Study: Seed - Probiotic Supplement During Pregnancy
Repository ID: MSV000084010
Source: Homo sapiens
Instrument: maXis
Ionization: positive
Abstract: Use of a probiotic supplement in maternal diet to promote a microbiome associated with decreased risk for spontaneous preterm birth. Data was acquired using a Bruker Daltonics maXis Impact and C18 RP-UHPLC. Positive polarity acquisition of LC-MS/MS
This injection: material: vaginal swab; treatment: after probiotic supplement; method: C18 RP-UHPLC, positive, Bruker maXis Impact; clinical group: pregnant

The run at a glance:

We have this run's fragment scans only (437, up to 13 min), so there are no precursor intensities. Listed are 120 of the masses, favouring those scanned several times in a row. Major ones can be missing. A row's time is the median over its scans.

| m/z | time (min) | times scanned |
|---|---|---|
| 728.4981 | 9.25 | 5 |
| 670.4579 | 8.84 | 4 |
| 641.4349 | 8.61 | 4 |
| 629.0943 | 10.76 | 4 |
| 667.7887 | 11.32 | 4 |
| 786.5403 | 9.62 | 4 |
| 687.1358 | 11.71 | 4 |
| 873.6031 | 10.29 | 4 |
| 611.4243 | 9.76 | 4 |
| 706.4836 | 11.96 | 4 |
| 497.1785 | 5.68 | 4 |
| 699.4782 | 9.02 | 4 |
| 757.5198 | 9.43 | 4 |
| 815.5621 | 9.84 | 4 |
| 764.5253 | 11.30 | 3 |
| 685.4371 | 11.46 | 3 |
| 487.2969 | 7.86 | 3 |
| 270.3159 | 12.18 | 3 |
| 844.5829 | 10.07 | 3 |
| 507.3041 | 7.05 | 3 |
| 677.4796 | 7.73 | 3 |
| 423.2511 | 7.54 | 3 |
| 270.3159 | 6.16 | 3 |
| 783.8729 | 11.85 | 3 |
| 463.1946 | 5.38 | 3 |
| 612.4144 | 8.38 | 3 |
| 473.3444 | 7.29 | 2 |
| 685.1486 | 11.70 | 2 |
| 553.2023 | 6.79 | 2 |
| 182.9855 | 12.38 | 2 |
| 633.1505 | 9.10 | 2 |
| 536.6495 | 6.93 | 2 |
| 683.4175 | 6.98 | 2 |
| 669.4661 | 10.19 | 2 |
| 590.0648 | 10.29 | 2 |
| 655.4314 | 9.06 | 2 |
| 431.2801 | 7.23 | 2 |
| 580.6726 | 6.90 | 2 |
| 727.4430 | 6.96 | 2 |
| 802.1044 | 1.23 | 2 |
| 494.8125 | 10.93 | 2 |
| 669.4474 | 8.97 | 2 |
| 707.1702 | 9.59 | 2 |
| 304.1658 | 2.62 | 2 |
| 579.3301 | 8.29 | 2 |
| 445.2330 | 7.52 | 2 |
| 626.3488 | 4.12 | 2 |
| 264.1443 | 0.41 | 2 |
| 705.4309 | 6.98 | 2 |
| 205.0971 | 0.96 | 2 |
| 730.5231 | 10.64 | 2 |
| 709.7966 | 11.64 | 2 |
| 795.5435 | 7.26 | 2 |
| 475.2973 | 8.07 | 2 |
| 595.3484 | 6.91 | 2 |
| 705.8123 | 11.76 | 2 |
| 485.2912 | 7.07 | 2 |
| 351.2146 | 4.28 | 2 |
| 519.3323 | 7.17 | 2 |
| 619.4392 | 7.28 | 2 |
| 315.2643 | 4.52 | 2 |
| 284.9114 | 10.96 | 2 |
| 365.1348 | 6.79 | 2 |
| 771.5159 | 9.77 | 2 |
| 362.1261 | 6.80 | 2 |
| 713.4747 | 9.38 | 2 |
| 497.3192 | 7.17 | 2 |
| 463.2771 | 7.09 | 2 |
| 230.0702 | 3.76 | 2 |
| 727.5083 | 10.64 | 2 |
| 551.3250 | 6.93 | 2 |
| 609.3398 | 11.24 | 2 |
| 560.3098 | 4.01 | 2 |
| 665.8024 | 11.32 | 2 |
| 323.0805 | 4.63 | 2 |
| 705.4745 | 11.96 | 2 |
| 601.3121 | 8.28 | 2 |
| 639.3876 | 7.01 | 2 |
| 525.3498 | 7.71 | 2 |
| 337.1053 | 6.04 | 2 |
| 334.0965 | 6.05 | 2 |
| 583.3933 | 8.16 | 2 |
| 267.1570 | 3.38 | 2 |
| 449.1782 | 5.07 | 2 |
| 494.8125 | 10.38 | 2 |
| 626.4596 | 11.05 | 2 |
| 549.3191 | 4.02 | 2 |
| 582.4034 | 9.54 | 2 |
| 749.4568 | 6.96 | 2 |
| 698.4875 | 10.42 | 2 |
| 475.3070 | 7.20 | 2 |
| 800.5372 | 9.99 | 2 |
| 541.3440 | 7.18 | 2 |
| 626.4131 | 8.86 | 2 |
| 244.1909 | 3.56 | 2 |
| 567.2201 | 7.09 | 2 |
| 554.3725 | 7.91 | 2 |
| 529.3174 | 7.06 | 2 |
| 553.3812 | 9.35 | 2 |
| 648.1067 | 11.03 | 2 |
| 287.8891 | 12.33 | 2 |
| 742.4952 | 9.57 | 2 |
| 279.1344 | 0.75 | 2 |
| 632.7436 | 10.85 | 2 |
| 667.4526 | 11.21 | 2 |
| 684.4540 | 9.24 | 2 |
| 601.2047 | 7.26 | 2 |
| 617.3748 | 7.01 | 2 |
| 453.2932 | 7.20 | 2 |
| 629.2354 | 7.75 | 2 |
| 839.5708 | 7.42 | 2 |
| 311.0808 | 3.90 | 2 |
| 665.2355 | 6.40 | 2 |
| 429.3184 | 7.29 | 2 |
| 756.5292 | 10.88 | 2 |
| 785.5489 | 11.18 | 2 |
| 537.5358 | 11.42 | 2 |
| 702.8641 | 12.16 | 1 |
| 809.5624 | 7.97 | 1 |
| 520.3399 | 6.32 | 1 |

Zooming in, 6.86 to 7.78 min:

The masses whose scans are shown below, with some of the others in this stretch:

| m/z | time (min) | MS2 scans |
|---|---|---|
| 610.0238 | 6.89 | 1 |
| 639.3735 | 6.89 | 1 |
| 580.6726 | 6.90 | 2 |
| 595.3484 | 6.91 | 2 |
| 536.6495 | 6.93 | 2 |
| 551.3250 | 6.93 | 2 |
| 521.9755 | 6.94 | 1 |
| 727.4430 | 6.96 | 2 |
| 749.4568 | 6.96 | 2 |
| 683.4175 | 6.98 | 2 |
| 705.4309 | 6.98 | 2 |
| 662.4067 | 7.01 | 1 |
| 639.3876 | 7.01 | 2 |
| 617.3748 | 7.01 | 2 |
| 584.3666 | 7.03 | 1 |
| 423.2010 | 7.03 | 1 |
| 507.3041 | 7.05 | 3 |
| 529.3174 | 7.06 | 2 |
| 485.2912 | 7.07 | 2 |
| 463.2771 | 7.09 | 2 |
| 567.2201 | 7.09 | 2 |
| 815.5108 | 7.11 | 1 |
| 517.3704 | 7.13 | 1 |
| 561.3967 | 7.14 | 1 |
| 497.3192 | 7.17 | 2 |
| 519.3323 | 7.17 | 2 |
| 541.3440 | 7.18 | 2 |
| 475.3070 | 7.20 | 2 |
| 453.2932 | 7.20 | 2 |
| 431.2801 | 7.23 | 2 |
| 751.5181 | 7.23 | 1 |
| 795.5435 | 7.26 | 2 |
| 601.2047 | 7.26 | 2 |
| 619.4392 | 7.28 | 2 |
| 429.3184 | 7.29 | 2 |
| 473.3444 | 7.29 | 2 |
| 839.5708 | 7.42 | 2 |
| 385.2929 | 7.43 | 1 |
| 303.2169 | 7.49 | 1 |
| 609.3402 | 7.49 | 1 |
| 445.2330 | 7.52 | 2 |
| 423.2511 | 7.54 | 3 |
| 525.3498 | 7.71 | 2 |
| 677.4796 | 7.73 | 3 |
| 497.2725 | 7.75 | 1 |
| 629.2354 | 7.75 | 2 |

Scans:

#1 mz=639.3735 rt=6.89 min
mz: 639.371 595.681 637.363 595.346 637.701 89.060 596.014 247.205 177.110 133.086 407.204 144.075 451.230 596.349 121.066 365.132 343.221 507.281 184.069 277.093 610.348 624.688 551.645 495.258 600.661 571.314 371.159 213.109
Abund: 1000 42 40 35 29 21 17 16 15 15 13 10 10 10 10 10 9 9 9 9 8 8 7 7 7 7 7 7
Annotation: Precursor loses C5H8 to 571.314. Low-mass fragments fit 89.060 C4H9O2+. Often a marker: 89.060 (polyethylene glycol unit); isomers are possible.

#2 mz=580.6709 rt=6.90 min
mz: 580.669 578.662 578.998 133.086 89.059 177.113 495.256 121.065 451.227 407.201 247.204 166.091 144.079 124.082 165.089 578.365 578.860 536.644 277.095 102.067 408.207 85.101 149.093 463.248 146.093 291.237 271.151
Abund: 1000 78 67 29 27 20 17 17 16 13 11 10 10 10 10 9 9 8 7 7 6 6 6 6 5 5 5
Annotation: Low-mass fragments fit 89.059 C4H9O2+, 85.101 C6H13+. Often a marker: 89.059 (polyethylene glycol unit); isomers are possible.

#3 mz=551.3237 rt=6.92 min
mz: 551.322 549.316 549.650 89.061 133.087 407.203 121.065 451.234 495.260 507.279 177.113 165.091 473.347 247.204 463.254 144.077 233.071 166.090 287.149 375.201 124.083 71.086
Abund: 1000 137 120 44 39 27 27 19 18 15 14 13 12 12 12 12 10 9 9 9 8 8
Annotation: Precursor loses C4H8 to 495.260. Low-mass fragments fit 89.061 C4H9O2+, 71.086 C5H11+. Often a marker: 89.061 (polyethylene glycol unit); isomers are possible.

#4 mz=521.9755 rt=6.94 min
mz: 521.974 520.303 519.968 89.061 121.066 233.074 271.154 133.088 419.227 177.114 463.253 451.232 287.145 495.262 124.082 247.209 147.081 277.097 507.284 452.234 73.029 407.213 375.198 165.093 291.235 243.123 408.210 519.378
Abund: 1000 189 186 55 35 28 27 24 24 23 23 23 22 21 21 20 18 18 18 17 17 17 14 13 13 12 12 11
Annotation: Low-mass fragments fit 89.061 C4H9O2+, 73.029 C3H5O2+. Often a marker: 89.061 (polyethylene glycol unit); isomers are possible.

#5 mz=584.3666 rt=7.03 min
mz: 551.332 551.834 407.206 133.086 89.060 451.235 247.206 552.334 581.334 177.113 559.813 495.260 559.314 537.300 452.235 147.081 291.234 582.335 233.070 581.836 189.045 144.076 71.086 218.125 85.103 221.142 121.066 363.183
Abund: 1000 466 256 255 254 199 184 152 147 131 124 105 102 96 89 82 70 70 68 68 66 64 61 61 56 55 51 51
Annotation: Low-mass fragments fit 89.060 C4H9O2+, 71.086 C5H11+. Often a marker: 89.060 (polyethylene glycol unit); isomers are possible.

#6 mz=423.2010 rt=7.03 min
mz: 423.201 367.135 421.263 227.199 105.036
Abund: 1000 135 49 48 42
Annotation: Ion formula probably C20H32NaO8+. This ion alone may not settle the call.
Peak assignments:
- 227.199 = C14H27O2+
- 367.135 = C16H24NaO8+
- 423.201 = precursor

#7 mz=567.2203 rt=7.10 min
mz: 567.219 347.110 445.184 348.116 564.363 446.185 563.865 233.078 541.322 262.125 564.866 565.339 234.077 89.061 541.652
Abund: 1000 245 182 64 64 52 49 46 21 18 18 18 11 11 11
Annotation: Likely formula C29H36O10 ([M+Na]+, ion C29H36NaO10+).
Peak assignments:
- 89.061 = C4H9O2+
- 233.078 = C11H14NaO4+
- 567.219 = precursor

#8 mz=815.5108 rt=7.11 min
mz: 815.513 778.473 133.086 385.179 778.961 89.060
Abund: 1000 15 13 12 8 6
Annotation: Ion formula probably C41H76NaO14+. This ion alone may not settle the call.
Peak assignments:
- 89.060 = C4H9O2+
- 133.086 = C6H13O3+
- 815.513 = precursor

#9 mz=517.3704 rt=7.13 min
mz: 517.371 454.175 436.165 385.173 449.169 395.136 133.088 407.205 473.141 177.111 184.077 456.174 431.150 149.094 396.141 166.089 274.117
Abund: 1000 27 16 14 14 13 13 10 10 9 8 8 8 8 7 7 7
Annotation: Ion formula probably C26H54NaO8+. A better scan would help confirm this.

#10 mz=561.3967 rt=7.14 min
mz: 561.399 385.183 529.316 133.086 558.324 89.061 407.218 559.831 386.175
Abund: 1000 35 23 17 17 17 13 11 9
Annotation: Ion formula probably C28H58NaO9+. A better scan would help confirm this.

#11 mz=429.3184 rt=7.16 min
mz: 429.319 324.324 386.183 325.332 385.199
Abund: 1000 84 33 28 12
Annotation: Ion formula probably C22H46NaO6+. A better scan would help confirm this.

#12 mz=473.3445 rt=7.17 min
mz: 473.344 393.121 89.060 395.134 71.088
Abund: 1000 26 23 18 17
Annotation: Ion formula probably C24H50NaO7+. A better scan would help confirm this.

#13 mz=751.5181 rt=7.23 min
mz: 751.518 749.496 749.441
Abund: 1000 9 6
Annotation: Ion formula C37H76NaO13+; adduct and structure open. This ion alone may not settle the call.

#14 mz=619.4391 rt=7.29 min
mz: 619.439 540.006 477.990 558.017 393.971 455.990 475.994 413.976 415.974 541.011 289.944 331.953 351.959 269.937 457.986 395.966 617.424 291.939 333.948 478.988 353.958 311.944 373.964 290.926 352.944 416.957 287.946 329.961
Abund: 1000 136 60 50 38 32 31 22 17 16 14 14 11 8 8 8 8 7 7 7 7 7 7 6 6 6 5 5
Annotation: Ion formula C31H64NaO10+; adduct and structure open. This ion alone may not settle the call.

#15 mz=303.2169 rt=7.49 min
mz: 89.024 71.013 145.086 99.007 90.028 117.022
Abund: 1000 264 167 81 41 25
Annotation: [M+H]+ of C16H30O5; best candidate, uncertain: dibutyl 2-butoxybutanedioate, CCCCOC(=O)CC(OCCCC)C(=O)OCCCC.
Peak assignments:
- 71.013 = C3H3O2+
- 89.024 = C3H5O3+
- 99.007 = C4H3O3+
- 145.086 = C7H13O3+
Chance of each structure for C16H30O5 [M+H]+:
- dibutyl 2-butoxybutanedioate, CCCCOC(=O)CC(OCCCC)C(=O)OCCCC 0.59
- bis(2-methylpropyl) 2-(2-methylpropoxy)butanedioate, CC(C)COC(=O)CC(OCC(C)C)C(=O)OCC(C)C 0.09
- something else 0.32

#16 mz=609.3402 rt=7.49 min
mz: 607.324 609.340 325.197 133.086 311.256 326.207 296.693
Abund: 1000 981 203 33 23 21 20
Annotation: Ion formula probably C34H50NaO8+.

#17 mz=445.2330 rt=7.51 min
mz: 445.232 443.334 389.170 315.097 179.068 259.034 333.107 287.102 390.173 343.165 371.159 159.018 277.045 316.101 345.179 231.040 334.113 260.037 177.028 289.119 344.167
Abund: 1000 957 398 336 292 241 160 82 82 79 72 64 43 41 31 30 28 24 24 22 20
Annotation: Ion formula probably C20H39NaO7P+. Likely class: Organic phosphonic acids and derivatives.
Peak assignments:
- 159.018 = C4H9NaO3P+
- 179.068 = C8H12NaO3+
- 259.034 = C8H13NaO6P+
- 277.045 = C8H15NaO7P+
- 287.102 = C11H21NaO5P+
- 315.097 = C12H21NaO6P+
- 333.107 = C12H23NaO7P+
- 371.159 = C16H29NaO6P+
- 389.170 = C16H31NaO7P+
- 445.232 = precursor

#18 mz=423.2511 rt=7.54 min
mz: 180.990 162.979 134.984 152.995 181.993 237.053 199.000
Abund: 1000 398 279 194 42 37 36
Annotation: [M+H]+ of C20H39O7P; best candidate, uncertain: dibutyl 2-dibutoxyphosphorylbutanedioate, CCCCOC(=O)CC(C(=O)OCCCC)P(=O)(OCCCC)OCCCC. Likely class: Organic phosphonic acids and derivatives.
Peak assignments:
- 134.984 = C3H4O4P+
- 152.995 = C3H6O5P+
- 162.979 = C4H4O5P+
- 180.990 = C4H6O6P+
Chance of each structure for C20H39O7P [M+H]+:
- dibutyl 2-dibutoxyphosphorylbutanedioate, CCCCOC(=O)CC(C(=O)OCCCC)P(=O)(OCCCC)OCCCC 0.64
- something else 0.36

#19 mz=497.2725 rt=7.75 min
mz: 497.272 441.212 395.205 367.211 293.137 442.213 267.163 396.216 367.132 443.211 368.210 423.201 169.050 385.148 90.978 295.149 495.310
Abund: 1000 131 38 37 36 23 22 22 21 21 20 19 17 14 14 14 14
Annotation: [M+Na]+ of C28H42O4S; best candidate, uncertain: Lunacalcipol, C=C1C(=CC=C2CCCC3(C)C(C(C)CC=CS(=O)(=O)C(C)(C)C)=CCC23)CC(O)CC1O. A better scan would help confirm this.
Peak assignments:
- 90.978 = C3NaO2+
- 169.050 = C8H9O4+
- 267.163 = C12H27O4S+
- 293.137 = C18H22NaS+
- 367.132 = C20H24NaO3S+
- 367.211 = C24H31OS+
- 385.148 = C20H26NaO4S+
- 423.201 = C24H32NaO3S+
- 441.212 = C24H34NaO4S+
- 497.272 = precursor
Chance of each structure for C28H42O4S [M+Na]+:
- Lunacalcipol, C=C1C(=CC=C2CCCC3(C)C(C(C)CC=CS(=O)(=O)C(C)(C)C)=CCC23)CC(O)CC1O 0.50
- something else 0.50

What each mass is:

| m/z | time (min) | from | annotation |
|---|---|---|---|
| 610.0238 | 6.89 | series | likely a PEG-type polymer or detergent, in a series with steps of C2H4O |
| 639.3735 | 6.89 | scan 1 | unknown |
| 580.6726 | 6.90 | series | likely a PEG-type polymer or detergent, in a series with steps of C2H4O |
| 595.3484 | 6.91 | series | likely a PEG-type polymer or detergent, in a series with steps of C2H4O |
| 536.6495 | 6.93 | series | likely a PEG-type polymer or detergent, in a series with steps of C2H4O |
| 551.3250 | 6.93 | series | likely a PEG-type polymer or detergent, in a series with steps of C2H4O |
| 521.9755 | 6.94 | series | likely a PEG-type polymer or detergent, in a series with steps of C2H4O |
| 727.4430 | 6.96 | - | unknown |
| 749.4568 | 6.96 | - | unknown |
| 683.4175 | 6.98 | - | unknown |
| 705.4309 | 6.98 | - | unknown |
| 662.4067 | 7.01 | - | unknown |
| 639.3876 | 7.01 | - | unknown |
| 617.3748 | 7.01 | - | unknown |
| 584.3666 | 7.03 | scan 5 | unknown |
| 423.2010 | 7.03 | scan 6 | tentatively C20H32NaO8+ |
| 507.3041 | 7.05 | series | likely a PEG-type polymer or detergent, in a series with steps of C2H4O |
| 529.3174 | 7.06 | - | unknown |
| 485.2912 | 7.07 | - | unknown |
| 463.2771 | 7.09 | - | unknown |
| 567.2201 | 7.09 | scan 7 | probably C29H36O10 [M+Na]+ |
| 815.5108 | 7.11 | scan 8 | tentatively C41H76NaO14+ |
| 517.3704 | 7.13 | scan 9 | tentatively C26H54NaO8+, in a PEG-type series, so probably a contaminant |
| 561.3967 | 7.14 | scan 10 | tentatively C28H58NaO9+, in a PEG-type series, so probably a contaminant |
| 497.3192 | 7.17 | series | likely a PEG-type polymer or detergent, in a series with steps of C2H4O |
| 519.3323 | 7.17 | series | likely a PEG-type polymer or detergent, in a series with steps of C2H4O |
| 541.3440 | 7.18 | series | likely a PEG-type polymer or detergent, in a series with steps of C2H4O |
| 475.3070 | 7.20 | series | likely a PEG-type polymer or detergent, in a series with steps of C2H4O |
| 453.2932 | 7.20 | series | likely a PEG-type polymer or detergent, in a series with steps of C2H4O |
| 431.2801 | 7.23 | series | likely a PEG-type polymer or detergent, in a series with steps of C2H4O |
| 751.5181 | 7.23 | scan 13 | probably C37H76NaO13+ |
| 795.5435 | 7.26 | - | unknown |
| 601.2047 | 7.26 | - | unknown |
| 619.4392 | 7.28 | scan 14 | probably C31H64NaO10+ |
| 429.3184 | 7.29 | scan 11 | tentatively C22H46NaO6+, in a PEG-type series, so probably a contaminant |
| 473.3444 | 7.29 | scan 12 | tentatively C24H50NaO7+, in a PEG-type series, so probably a contaminant |
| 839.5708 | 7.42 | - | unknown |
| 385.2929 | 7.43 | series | likely a PEG-type polymer or detergent, in a series with steps of C2H4O |
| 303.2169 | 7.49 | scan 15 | tentatively dibutyl 2-butoxybutanedioate, C16H30O5 [M+H]+, usually a lab contaminant |
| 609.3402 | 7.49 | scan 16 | tentatively C34H50NaO8+ |
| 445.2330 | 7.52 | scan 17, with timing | probably [M+Na]+ of the molecule that gives 423.2511 (tentatively dibutyl 2-dibutoxyphosphorylbutanedioate), usually a lab contaminant |
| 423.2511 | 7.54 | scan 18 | tentatively dibutyl 2-dibutoxyphosphorylbutanedioate, C20H39O7P [M+H]+, usually a lab contaminant |
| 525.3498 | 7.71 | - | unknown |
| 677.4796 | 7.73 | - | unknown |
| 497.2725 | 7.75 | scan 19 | tentatively Lunacalcipol, C28H42O4S [M+Na]+ |
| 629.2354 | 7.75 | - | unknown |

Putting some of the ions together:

- At 7.54 min, 2 masses probably come from one molecule, tentatively dibutyl 2-dibutoxyphosphorylbutanedioate (C20H39O7P), usually a lab contaminant: 423.2511 [M+H]+ and 445.2330 [M+Na]+.